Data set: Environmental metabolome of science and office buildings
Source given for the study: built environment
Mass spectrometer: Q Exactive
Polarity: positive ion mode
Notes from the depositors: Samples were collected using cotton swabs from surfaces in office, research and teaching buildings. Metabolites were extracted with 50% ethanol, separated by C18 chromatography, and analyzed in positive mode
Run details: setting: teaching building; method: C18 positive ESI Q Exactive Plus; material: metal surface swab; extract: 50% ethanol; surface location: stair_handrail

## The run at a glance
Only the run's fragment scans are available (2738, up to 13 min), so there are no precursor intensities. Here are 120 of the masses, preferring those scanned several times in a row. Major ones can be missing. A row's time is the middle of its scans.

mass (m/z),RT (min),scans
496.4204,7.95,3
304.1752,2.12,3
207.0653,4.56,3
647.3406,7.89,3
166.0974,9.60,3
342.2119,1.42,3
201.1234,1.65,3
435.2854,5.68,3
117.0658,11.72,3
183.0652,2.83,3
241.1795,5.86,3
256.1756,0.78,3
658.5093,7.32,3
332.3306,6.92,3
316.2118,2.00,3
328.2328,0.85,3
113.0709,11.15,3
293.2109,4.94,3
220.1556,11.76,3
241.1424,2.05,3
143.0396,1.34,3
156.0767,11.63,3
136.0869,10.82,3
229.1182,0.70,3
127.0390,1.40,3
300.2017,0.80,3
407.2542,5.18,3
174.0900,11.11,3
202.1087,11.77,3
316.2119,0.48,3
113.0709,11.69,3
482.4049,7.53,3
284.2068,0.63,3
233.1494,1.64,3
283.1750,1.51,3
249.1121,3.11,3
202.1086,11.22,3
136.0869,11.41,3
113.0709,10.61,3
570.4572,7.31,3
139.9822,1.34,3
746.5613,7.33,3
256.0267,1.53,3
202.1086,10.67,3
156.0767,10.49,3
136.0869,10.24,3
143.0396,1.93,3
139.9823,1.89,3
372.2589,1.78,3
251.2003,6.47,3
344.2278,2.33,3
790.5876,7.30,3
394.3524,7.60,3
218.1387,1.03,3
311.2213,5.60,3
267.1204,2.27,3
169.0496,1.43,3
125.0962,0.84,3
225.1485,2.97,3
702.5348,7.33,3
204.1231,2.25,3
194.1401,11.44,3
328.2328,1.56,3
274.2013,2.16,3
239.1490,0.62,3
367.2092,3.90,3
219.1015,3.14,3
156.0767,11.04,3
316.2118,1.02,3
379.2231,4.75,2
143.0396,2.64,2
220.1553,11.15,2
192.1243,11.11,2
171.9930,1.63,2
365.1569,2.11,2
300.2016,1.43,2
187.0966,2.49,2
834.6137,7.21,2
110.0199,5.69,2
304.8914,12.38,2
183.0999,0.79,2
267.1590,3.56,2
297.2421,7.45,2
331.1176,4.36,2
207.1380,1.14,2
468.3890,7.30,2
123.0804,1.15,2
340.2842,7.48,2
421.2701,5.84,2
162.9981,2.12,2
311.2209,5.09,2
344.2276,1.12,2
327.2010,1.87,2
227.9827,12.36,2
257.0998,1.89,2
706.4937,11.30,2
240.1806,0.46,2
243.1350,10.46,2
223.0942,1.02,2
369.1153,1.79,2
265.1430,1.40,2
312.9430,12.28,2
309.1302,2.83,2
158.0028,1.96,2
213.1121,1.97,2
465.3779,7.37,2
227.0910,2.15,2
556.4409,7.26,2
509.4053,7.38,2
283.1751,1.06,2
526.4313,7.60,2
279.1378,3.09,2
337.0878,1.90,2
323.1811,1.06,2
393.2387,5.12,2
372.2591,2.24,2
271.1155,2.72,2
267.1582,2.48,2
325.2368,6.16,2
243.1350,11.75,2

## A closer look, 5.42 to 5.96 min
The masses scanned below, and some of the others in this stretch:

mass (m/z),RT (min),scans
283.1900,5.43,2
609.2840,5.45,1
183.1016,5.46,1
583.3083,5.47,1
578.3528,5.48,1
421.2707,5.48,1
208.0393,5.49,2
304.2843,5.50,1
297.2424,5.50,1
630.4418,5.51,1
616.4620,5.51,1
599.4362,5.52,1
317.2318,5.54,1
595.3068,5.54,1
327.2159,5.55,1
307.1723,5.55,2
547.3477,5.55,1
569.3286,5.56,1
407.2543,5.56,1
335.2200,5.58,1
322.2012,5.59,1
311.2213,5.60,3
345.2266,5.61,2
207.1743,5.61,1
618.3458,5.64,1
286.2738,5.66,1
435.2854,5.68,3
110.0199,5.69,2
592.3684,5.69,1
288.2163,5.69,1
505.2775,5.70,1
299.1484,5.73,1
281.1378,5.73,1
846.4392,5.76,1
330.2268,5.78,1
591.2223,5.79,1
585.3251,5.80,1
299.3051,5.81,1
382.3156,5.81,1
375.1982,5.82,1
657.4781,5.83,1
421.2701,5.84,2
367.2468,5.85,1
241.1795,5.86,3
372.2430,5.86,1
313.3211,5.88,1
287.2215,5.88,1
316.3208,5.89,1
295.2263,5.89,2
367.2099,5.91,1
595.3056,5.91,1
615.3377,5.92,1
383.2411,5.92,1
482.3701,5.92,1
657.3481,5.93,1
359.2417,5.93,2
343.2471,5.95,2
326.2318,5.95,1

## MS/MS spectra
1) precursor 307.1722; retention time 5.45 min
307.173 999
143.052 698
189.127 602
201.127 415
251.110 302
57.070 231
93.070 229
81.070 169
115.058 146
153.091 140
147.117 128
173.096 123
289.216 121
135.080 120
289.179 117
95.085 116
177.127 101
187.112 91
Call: Precursor loses C4H8 to 251.110. Tentative formulas, best first: C18H27O2S+, score 0.72. If C18H27O2S+: fragment formulas: 251.110 C14H19O2S+, 201.127 C14H17O+, 189.127 C13H17O+, 187.112 C13H15O+, 177.127 C12H17O+, 173.096 C12H13O+, 153.091 C9H13O2+, 147.117 C11H15+, 143.052 C7H11OS+, 135.080 C9H11O+, 115.058 C6H11S+, 95.085 C7H11+, 93.070 C7H9+, 81.070 C6H9+, 57.070 C4H9+.

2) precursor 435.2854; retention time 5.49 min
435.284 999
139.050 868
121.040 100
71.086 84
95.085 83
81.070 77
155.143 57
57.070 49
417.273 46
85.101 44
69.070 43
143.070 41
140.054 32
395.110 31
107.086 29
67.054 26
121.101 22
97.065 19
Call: Best ion formula, uncertain: C24H39N2O5+. A better scan would help confirm this.
Peaks:
- 57.070: C4H9+
- 69.070: C5H9+
- 71.086: C5H11+
- 81.070: C6H9+
- 85.101: C6H13+
- 95.085: C7H11+
- 121.040: C6H5N2O+
- 139.050: C6H7N2O2+
- 143.070: C7H11O3+
- 155.143: C10H19O+
- 417.273: C24H37N2O4+ loss of H2O
- 435.284: C24H39N2O5+ (precursor)

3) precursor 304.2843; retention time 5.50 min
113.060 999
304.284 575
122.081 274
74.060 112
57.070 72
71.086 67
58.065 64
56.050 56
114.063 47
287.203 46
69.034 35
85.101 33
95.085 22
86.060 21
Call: [M+H]+ of C17H37NO3; a weak lead is N,N-bis(2-hydroxyethyl)tridecan-1-amine oxide, CCCCCCCCCCCCC[N+]([O-])(CCO)CCO or something close to it.
Peaks:
- 56.050: C3H6N+
- 57.070: C4H9+
- 58.065: C3H8N+
- 71.086: C5H11+
- 74.060: C3H8NO+
- 113.060: C6H9O2+
- 122.081: C4H12NO3+
- 304.284: C17H38NO3+ (precursor)

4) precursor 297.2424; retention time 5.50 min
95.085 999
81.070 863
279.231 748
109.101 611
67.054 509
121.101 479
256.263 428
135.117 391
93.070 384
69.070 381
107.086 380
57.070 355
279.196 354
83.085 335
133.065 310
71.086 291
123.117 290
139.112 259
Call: A weak lead: FA 18:1;O2, C18H34O4, [M+H-H2O]+.
Peaks:
- 57.070: C4H9+
- 67.054: C5H7+
- 69.070: C5H9+
- 71.086: C5H11+
- 81.070: C6H9+
- 83.085: C6H11+
- 93.070: C7H9+
- 95.085: C7H11+
- 107.086: C8H11+
- 109.101: C8H13+
- 121.101: C9H13+
- 123.117: C9H15+
- 133.065: C9H9O+
- 135.117: C10H15+
- 139.112: C9H15O+
- 279.231: C18H31O2+ loss of H2O

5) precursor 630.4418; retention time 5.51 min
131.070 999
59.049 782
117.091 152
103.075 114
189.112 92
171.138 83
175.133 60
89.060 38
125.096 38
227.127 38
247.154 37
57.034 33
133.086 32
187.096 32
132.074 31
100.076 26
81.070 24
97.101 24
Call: Best ion formula, uncertain: C30H64NO12+.
Peaks:
- 59.049: C3H7O+
- 103.075: C5H11O2+
- 117.091: C6H13O2+
- 131.070: C6H11O3+
- 171.138: C10H19O2+
- 175.133: C9H19O3+
- 189.112: C9H17O4+

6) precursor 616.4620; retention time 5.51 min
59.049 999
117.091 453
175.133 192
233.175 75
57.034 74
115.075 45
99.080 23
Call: [M+NH4]+ of C30H62O11, probably PPG (10), CC(O)COC(C)COC(C)COC(C)COC(C)COC(C)COC(C)COC(C)COC(C)COC(C)CO. Likely class: Organooxygen compounds.
Ranked candidates for C30H62O11 [M+NH4]+:
- PPG (10), CC(O)COC(C)COC(C)COC(C)COC(C)COC(C)COC(C)COC(C)COC(C)COC(C)CO 0.81
- CC(O)COC(C)COC(C)COC(C)COC(C)COCC(C)OCC(C)OCC(C)OCC(C)OCC(C)O 0.06
- not listed 0.13
Peaks:
- 57.034: C3H5O+
- 59.049: C3H7O+
- 115.075: C6H11O2+
- 117.091: C6H13O2+
- 175.133: C9H19O3+
- 233.175: C12H25O4+

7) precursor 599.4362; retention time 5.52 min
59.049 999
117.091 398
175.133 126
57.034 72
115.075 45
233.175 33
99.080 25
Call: Elutes with scan 6, and the two masses fit one molecule, C30H62O11, as [M+NH4]+ there and [M+H]+ here. Level 2: PPG (10) | C30H62O11 | [M+H]+ | CC(O)COC(C)COC(C)COC(C)COC(C)COC(C)COC(C)COC(C)COC(C)COC(C)CO. Class: Organic oxygen compounds > Organooxygen compounds.
Peaks:
- 57.034: C3H5O+
- 59.049: C3H7O+
- 99.080: C6H11O+
- 115.075: C6H11O2+
- 117.091: C6H13O2+
- 175.133: C9H19O3+
- 233.175: C12H25O4+

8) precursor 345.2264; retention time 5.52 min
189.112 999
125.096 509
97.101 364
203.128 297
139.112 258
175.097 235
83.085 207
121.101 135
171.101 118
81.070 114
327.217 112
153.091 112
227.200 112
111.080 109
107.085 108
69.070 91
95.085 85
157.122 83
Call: Ion C18H33O6+, likely [M+H]+ of C18H32O6; structure open. Likely class: Fatty Acyls.
Peaks:
- 69.070: C5H9+
- 81.070: C6H9+
- 83.085: C6H11+
- 95.085: C7H11+
- 97.101: C7H13+
- 107.085: C8H11+
- 111.080: C7H11O+
- 121.101: C9H13+
- 125.096: C8H13O+
- 139.112: C9H15O+
- 153.091: C9H13O2+
- 157.122: C9H17O2+
- 171.101: C9H15O3+
- 175.097: C8H15O4+
- 189.112: C9H17O4+
- 203.128: C10H19O4+
- 227.200: C14H27O2+
- 327.217: C18H31O5+ loss of H2O

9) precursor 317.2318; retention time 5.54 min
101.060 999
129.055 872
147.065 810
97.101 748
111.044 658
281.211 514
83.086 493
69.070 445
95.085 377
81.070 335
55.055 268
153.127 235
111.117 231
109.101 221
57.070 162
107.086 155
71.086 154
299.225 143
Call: Ion C17H33O5+, likely [M+H]+ of C17H32O5; structure open.
Peaks:
- 55.055: C4H7+
- 57.070: C4H9+
- 69.070: C5H9+
- 71.086: C5H11+
- 81.070: C6H9+
- 83.086: C6H11+
- 95.085: C7H11+
- 97.101: C7H13+
- 101.060: C5H9O2+
- 107.086: C8H11+
- 109.101: C8H13+
- 111.044: C6H7O2+
- 111.117: C8H15+
- 129.055: C6H9O3+
- 147.065: C6H11O4+
- 153.127: C10H17O+
- 281.211: C17H29O3+ loss of 2 H2O

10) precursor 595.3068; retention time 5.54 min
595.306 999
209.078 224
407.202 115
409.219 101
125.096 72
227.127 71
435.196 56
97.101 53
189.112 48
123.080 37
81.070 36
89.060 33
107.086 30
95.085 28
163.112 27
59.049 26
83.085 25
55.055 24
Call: Small ions: 163.112 C11H15O+, 125.096 C8H13O+, 123.080 C8H11O+, 107.086 C8H11+, 97.101 C7H13+, 95.085 C7H11+, 89.060 C4H9O2+, 83.085 C6H11+, 81.070 C6H9+, 59.049 C3H7O+, 55.055 C4H7+.

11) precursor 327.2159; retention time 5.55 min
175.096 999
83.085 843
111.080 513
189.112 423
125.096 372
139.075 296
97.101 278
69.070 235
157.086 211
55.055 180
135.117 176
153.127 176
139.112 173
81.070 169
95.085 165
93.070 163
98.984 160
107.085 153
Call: Comes out with scan 8, and the two masses fit one molecule, C18H32O6, as [M+H]+ there and [M+H-H2O]+ here. So this ion is probably C18H31O5+.
Peaks:
- 55.055: C4H7+
- 69.070: C5H9+
- 81.070: C6H9+
- 83.085: C6H11+
- 93.070: C7H9+
- 95.085: C7H11+
- 97.101: C7H13+
- 107.085: C8H11+
- 111.080: C7H11O+
- 125.096: C8H13O+
- 135.117: C10H15+
- 139.075: C8H11O2+
- 139.112: C9H15O+
- 153.127: C10H17O+
- 157.086: C8H13O3+
- 175.096: C8H15O4+
- 189.112: C9H17O4+

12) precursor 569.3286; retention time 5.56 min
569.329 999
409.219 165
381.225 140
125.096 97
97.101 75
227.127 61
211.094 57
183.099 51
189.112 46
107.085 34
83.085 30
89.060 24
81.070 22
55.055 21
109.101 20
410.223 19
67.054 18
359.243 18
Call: Best ion formula, uncertain: C28H50NaO10+.
Peaks:
- 55.055: C4H7+
- 67.054: C5H7+
- 81.070: C6H9+
- 83.085: C6H11+
- 89.060: C4H9O2+
- 97.101: C7H13+
- 107.085: C8H11+
- 109.101: C8H13+
- 125.096: C8H13O+
- 183.099: C8H16NaO3+
- 189.112: C9H17O4+
- 211.094: C9H16NaO4+
- 227.127: C12H19O4+
- 359.243: C19H35O6+
- 381.225: C19H34NaO6+
- 409.219: C20H34NaO7+
- 569.329: C28H50NaO10+ (precursor)

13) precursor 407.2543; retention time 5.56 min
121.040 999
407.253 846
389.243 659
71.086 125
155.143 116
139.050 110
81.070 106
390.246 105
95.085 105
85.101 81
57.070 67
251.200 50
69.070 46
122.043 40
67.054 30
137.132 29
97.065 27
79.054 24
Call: Ion C22H35N2O5+, likely [M+H]+ of C22H34N2O5; structure open.
Ranked candidates for C22H34N2O5 [M+H]+:
- O=C(O)CCCCCCCCCCCCCCC(=O)Nc1ncccc1C(=O)O (in silico) 0.18
- not listed 0.82
Peaks:
- 57.070: C4H9+
- 69.070: C5H9+
- 71.086: C5H11+
- 81.070: C6H9+
- 85.101: C6H13+
- 95.085: C7H11+
- 121.040: C6H5N2O+
- 139.050: C6H7N2O2+
- 155.143: C10H19O+
- 251.200: C16H27O2+
- 389.243: C22H33N2O4+ loss of H2O
- 407.253: C22H35N2O5+ (precursor)

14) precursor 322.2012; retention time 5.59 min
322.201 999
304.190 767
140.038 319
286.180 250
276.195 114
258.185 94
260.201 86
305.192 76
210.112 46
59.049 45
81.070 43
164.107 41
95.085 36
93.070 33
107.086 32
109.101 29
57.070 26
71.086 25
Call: Composition C18H28NO4+; not identified further.
Peaks:
- 59.049: C3H7O+
- 81.070: C6H9+
- 93.070: C7H9+
- 95.085: C7H11+
- 107.086: C8H11+
- 164.107: C10H14NO+
- 210.112: C11H16NO3+
- 258.185: C17H24NO+ loss of CH2O2 + H2O
- 260.201: C17H26NO+ loss of CH2O3
- 276.195: C17H26NO2+ loss of CH2O2
- 286.180: C18H24NO2+ loss of 2 H2O
- 304.190: C18H26NO3+ loss of H2O
- 322.201: C18H28NO4+ (precursor)

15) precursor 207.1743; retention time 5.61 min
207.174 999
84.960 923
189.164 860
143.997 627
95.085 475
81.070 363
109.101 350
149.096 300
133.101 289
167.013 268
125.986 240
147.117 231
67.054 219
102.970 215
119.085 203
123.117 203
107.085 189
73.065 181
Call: Ion C14H23O+, likely [M+H]+ of C14H22O; structure open.
Peaks:
- 67.054: C5H7+
- 73.065: C4H9O+
- 81.070: C6H9+
- 95.085: C7H11+
- 107.085: C8H11+
- 109.101: C8H13+ loss of C6H10O
- 119.085: C9H11+ loss of C5H12O
- 123.117: C9H15+ loss of C5H8O
- 133.101: C10H13+ loss of C4H10O
- 147.117: C11H15+ loss of C3H8O
- 149.096: C10H13O+ loss of C4H10
- 189.164: C14H21+ loss of H2O
- 207.174: C14H23O+ (precursor)

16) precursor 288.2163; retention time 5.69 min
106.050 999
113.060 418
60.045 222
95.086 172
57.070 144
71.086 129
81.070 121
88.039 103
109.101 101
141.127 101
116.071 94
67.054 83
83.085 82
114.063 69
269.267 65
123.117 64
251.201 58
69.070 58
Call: Level 3: C15H29NO4 | [M+H]+ | CCCCCCCCCCCC(=O)NC(CO)C(=O)O or isomer Chain, branch and double-bond positions are not determined.
Peaks:
- 57.070: C4H9+
- 60.045: C2H6NO+
- 67.054: C5H7+
- 69.070: C5H9+
- 71.086: C5H11+
- 81.070: C6H9+
- 83.085: C6H11+
- 88.039: C3H6NO2+
- 95.086: C7H11+
- 106.050: C3H8NO3+
- 109.101: C8H13+
- 113.060: C6H9O2+
- 123.117: C9H15+

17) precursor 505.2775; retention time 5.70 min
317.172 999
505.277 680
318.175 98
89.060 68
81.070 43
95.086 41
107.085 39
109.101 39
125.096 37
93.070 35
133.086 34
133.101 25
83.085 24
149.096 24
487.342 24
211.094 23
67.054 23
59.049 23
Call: Level 3: related to the [M+Na]+ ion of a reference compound, CC=C(C)C(=O)OC1CC2(C)OC2C(OC(C)=O)C2(C)CCC(O)(C(C)C)C12, with +C4H8O2 (+88.0524 Da). 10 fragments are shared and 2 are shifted. Likely C26H42O8, observed as [M+Na]+. The link is tentative.
Peaks:
- 93.070: C7H9+
- 107.085: C8H11+
- 109.101: C8H13+
- 133.101: C10H13+
- 211.094: C9H16NaO4+
- 317.172: C17H26NaO4+
- 505.277: C26H42NaO8+ (precursor)

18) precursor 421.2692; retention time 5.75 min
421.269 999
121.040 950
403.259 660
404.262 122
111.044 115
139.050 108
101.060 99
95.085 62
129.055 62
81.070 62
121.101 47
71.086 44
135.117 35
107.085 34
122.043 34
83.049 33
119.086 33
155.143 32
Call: Level 4: C23H37N2O5+.
Peaks:
- 71.086: C5H11+
- 81.070: C6H9+
- 95.085: C7H11+
- 101.060: C5H9O2+
- 111.044: C6H7O2+
- 121.040: C6H5N2O+
- 121.101: C9H13+
- 129.055: C6H9O3+
- 139.050: C6H7N2O2+
- 403.259: C23H35N2O4+ loss of H2O
- 421.269: C23H37N2O5+ (precursor)

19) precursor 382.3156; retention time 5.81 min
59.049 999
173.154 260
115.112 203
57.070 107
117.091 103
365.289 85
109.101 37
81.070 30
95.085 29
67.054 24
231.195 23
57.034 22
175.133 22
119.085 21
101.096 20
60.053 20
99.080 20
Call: Ion C19H44NO6+, likely [M+NH4]+ of C19H40O6; structure open.
Ranked candidates for C19H40O6 [M+NH4]+:
- 5,8,11,14-tetramethyl-4,7,10,13,16-pentaoxaicosan-2-ol, CCCCOCC(C)OCC(C)OCC(C)OCC(C)OCC(C)O 0.21
- CCCCOC(C)COC(C)COC(C)COC(C)COC(C)CO 0.10
- CC(C)COC(C)COC(C)COC(C)COC(C)COC(C)CO 0.06
- not listed 0.63
Peaks:
- 57.070: C4H9+
- 59.049: C3H7O+
- 115.112: C7H15O+
- 117.091: C6H13O2+
- 173.154: C10H21O2+
- 365.289: C19H41O6+ loss of NH3

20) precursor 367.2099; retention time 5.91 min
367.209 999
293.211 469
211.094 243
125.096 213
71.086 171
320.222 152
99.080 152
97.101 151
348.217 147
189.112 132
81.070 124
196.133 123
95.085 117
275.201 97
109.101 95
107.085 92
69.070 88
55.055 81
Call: Best ion formula, uncertain: C18H32NaO6+. A better scan would help confirm this.
Peaks:
- 55.055: C4H7+
- 69.070: C5H9+
- 71.086: C5H11+
- 81.070: C6H9+
- 95.085: C7H11+
- 97.101: C7H13+
- 99.080: C6H11O+
- 107.085: C8H11+
- 109.101: C8H13+
- 125.096: C8H13O+
- 189.112: C9H17O4+
- 211.094: C9H16NaO4+
- 275.201: C18H27O2+
- 293.211: C18H29O3+
- 367.209: C18H32NaO6+ (precursor)

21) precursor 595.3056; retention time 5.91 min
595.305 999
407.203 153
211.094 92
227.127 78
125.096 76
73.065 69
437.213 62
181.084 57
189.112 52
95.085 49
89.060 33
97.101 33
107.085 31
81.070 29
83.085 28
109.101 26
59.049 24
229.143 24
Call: Small ions: 125.096 C8H13O+, 109.101 C8H13+, 107.085 C8H11+, 97.101 C7H13+, 95.085 C7H11+, 89.060 C4H9O2+, 83.085 C6H11+, 81.070 C6H9+, 73.065 C4H9O+, 59.049 C3H7O+. Often a marker: 89.060 (polyethylene glycol unit); isomers are possible.

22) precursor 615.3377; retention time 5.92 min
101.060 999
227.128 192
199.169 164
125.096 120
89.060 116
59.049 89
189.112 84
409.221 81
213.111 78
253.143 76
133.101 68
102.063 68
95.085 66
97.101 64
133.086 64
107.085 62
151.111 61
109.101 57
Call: Ion C31H51O12+, likely [M+H]+ of C31H50O12; structure open.
Peaks:
- 59.049: C3H7O+
- 89.060: C4H9O2+
- 95.085: C7H11+
- 97.101: C7H13+
- 101.060: C5H9O2+
- 107.085: C8H11+
- 109.101: C8H13+
- 125.096: C8H13O+
- 133.086: C6H13O3+
- 133.101: C10H13+
- 151.111: C10H15O+
- 189.112: C9H17O4+
- 199.169: C12H23O2+
- 213.111: C11H17O4+
- 227.128: C12H19O4+
- 253.143: C14H21O4+
- 409.221: C22H33O7+

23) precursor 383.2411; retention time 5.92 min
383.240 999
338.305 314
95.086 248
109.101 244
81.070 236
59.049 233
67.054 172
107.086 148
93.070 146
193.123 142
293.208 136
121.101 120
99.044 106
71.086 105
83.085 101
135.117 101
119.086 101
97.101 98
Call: Small ions: 135.117 C10H15+, 121.101 C9H13+, 119.086 C9H11+, 109.101 C8H13+, 107.086 C8H11+, 99.044 C5H7O2+, 97.101 C7H13+, 95.086 C7H11+, 93.070 C7H9+, 83.085 C6H11+, 81.070 C6H9+, 71.086 C5H11+, 67.054 C5H7+, 59.049 C3H7O+.

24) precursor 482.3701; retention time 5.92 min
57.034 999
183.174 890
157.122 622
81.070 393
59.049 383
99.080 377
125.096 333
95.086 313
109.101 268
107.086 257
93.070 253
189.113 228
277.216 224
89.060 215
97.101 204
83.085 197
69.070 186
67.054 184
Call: Best ion formula, uncertain: C24H52NO8+. A better scan would help confirm this.
Ranked candidates for C24H48O8 [M+NH4]+:
- C=CCOCC(C)OCC(C)OCC(C)OCC(C)OCC(C)OCC(C)OCC(C)O (in silico) 0.10
- C=CCOC(C)COC(C)COC(C)COC(C)COC(C)COC(C)COC(C)CO (in silico) 0.03
- 1,5,9,13,17,21,25,29-octaoxacyclodotriacontane, C1COCCCOCCCOCCCOCCCOCCCOCCCOCCCOC1 0.03
- not listed 0.84
Peaks:
- 57.034: C3H5O+
- 59.049: C3H7O+
- 67.054: C5H7+
- 69.070: C5H9+
- 81.070: C6H9+
- 83.085: C6H11+
- 89.060: C4H9O2+
- 93.070: C7H9+
- 95.086: C7H11+
- 97.101: C7H13+
- 99.080: C6H11O+
- 107.086: C8H11+
- 109.101: C8H13+
- 125.096: C8H13O+
- 157.122: C9H17O2+
- 183.174: C12H23O+
- 189.113: C9H17O4+

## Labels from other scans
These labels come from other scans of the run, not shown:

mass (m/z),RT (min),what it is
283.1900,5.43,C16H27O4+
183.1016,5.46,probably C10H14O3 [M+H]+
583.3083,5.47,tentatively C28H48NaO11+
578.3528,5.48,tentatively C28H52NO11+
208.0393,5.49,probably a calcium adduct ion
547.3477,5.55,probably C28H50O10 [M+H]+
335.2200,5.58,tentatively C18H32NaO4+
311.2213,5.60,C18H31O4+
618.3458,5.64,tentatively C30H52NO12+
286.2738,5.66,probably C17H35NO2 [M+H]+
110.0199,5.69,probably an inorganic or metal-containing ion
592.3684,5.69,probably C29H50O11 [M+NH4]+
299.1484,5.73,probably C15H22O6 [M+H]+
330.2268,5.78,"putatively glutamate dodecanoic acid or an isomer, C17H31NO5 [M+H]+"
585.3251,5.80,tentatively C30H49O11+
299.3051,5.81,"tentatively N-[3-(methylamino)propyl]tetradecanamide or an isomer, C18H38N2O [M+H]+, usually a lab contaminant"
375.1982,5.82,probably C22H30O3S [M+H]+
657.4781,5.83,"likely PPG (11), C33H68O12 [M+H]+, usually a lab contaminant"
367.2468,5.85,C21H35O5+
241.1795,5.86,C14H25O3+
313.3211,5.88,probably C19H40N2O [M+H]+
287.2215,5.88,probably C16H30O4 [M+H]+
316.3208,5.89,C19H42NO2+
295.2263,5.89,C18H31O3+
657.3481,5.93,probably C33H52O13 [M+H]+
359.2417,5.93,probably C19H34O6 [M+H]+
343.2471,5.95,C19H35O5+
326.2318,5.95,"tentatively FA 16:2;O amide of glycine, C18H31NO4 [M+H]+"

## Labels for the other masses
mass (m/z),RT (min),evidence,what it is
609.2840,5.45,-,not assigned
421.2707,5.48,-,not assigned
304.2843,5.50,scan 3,"tentatively N,N-bis(2-hydroxyethyl)tridecan-1-amine oxide or an isomer, C17H37NO3 [M+H]+, usually a lab contaminant"
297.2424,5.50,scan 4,"tentatively FA 18:1;O2, C18H34O4 [M+H-H2O]+"
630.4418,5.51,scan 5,tentatively C30H64NO12+
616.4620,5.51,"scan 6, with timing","probably [M+NH4]+ of the molecule that gives 599.4362 (putatively PPG (10)), usually a lab contaminant"
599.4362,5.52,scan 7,"putatively PPG (10), C30H62O11 [M+H]+, usually a lab contaminant"
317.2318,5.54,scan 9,probably C17H32O5 [M+H]+
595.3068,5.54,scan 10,not assigned
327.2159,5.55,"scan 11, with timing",probably [M+H-H2O]+ of the molecule that gives 345.2266 (C18H32O6)
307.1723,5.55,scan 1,not assigned
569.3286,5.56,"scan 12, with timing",probably [M+Na]+ of the molecule that gives 547.3477 (C28H50O10)
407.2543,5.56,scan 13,probably C22H34N2O5 [M+H]+
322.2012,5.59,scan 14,C18H28NO4+
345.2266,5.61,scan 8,probably C18H32O6 [M+H]+
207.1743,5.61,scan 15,probably C14H22O [M+H]+
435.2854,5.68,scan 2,tentatively C24H39N2O5+
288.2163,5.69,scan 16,"tentatively CCCCCCCCCCCC(=O)NC(CO)C(=O)O or an isomer, C15H29NO4 [M+H]+"
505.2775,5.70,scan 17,probably C26H42O8 [M+Na]+
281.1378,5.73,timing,probably [M+H-H2O]+ of the molecule that gives 299.1484 (C15H22O6)
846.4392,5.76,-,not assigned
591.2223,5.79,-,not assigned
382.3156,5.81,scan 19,"probably C19H40O6 [M+NH4]+, in a PEG-type series, so probably a contaminant"
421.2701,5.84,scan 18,C23H37N2O5+
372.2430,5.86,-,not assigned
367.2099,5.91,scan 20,tentatively C18H32NaO6+
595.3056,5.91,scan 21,not assigned
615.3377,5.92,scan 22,probably C31H50O12 [M+H]+
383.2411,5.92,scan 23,not assigned
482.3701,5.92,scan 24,tentatively C24H52NO8+

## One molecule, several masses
- At 5.52 min, 2 masses probably come from one molecule, putatively PPG (10) (C30H62O11), usually a lab contaminant: 599.4362 [M+H]+ and 616.4620 [M+NH4]+.
- At 5.55 min, 2 masses probably come from one molecule, C28H50O10: 547.3477 [M+H]+ and 569.3286 [M+Na]+.
- At 5.61 min, 2 masses probably come from one molecule, C18H32O6: 345.2266 [M+H]+ and 327.2159 [M+H-H2O]+.
- At 5.73 min, 2 masses probably come from one molecule, C15H22O6: 299.1484 [M+H]+ and 281.1378 [M+H-H2O]+.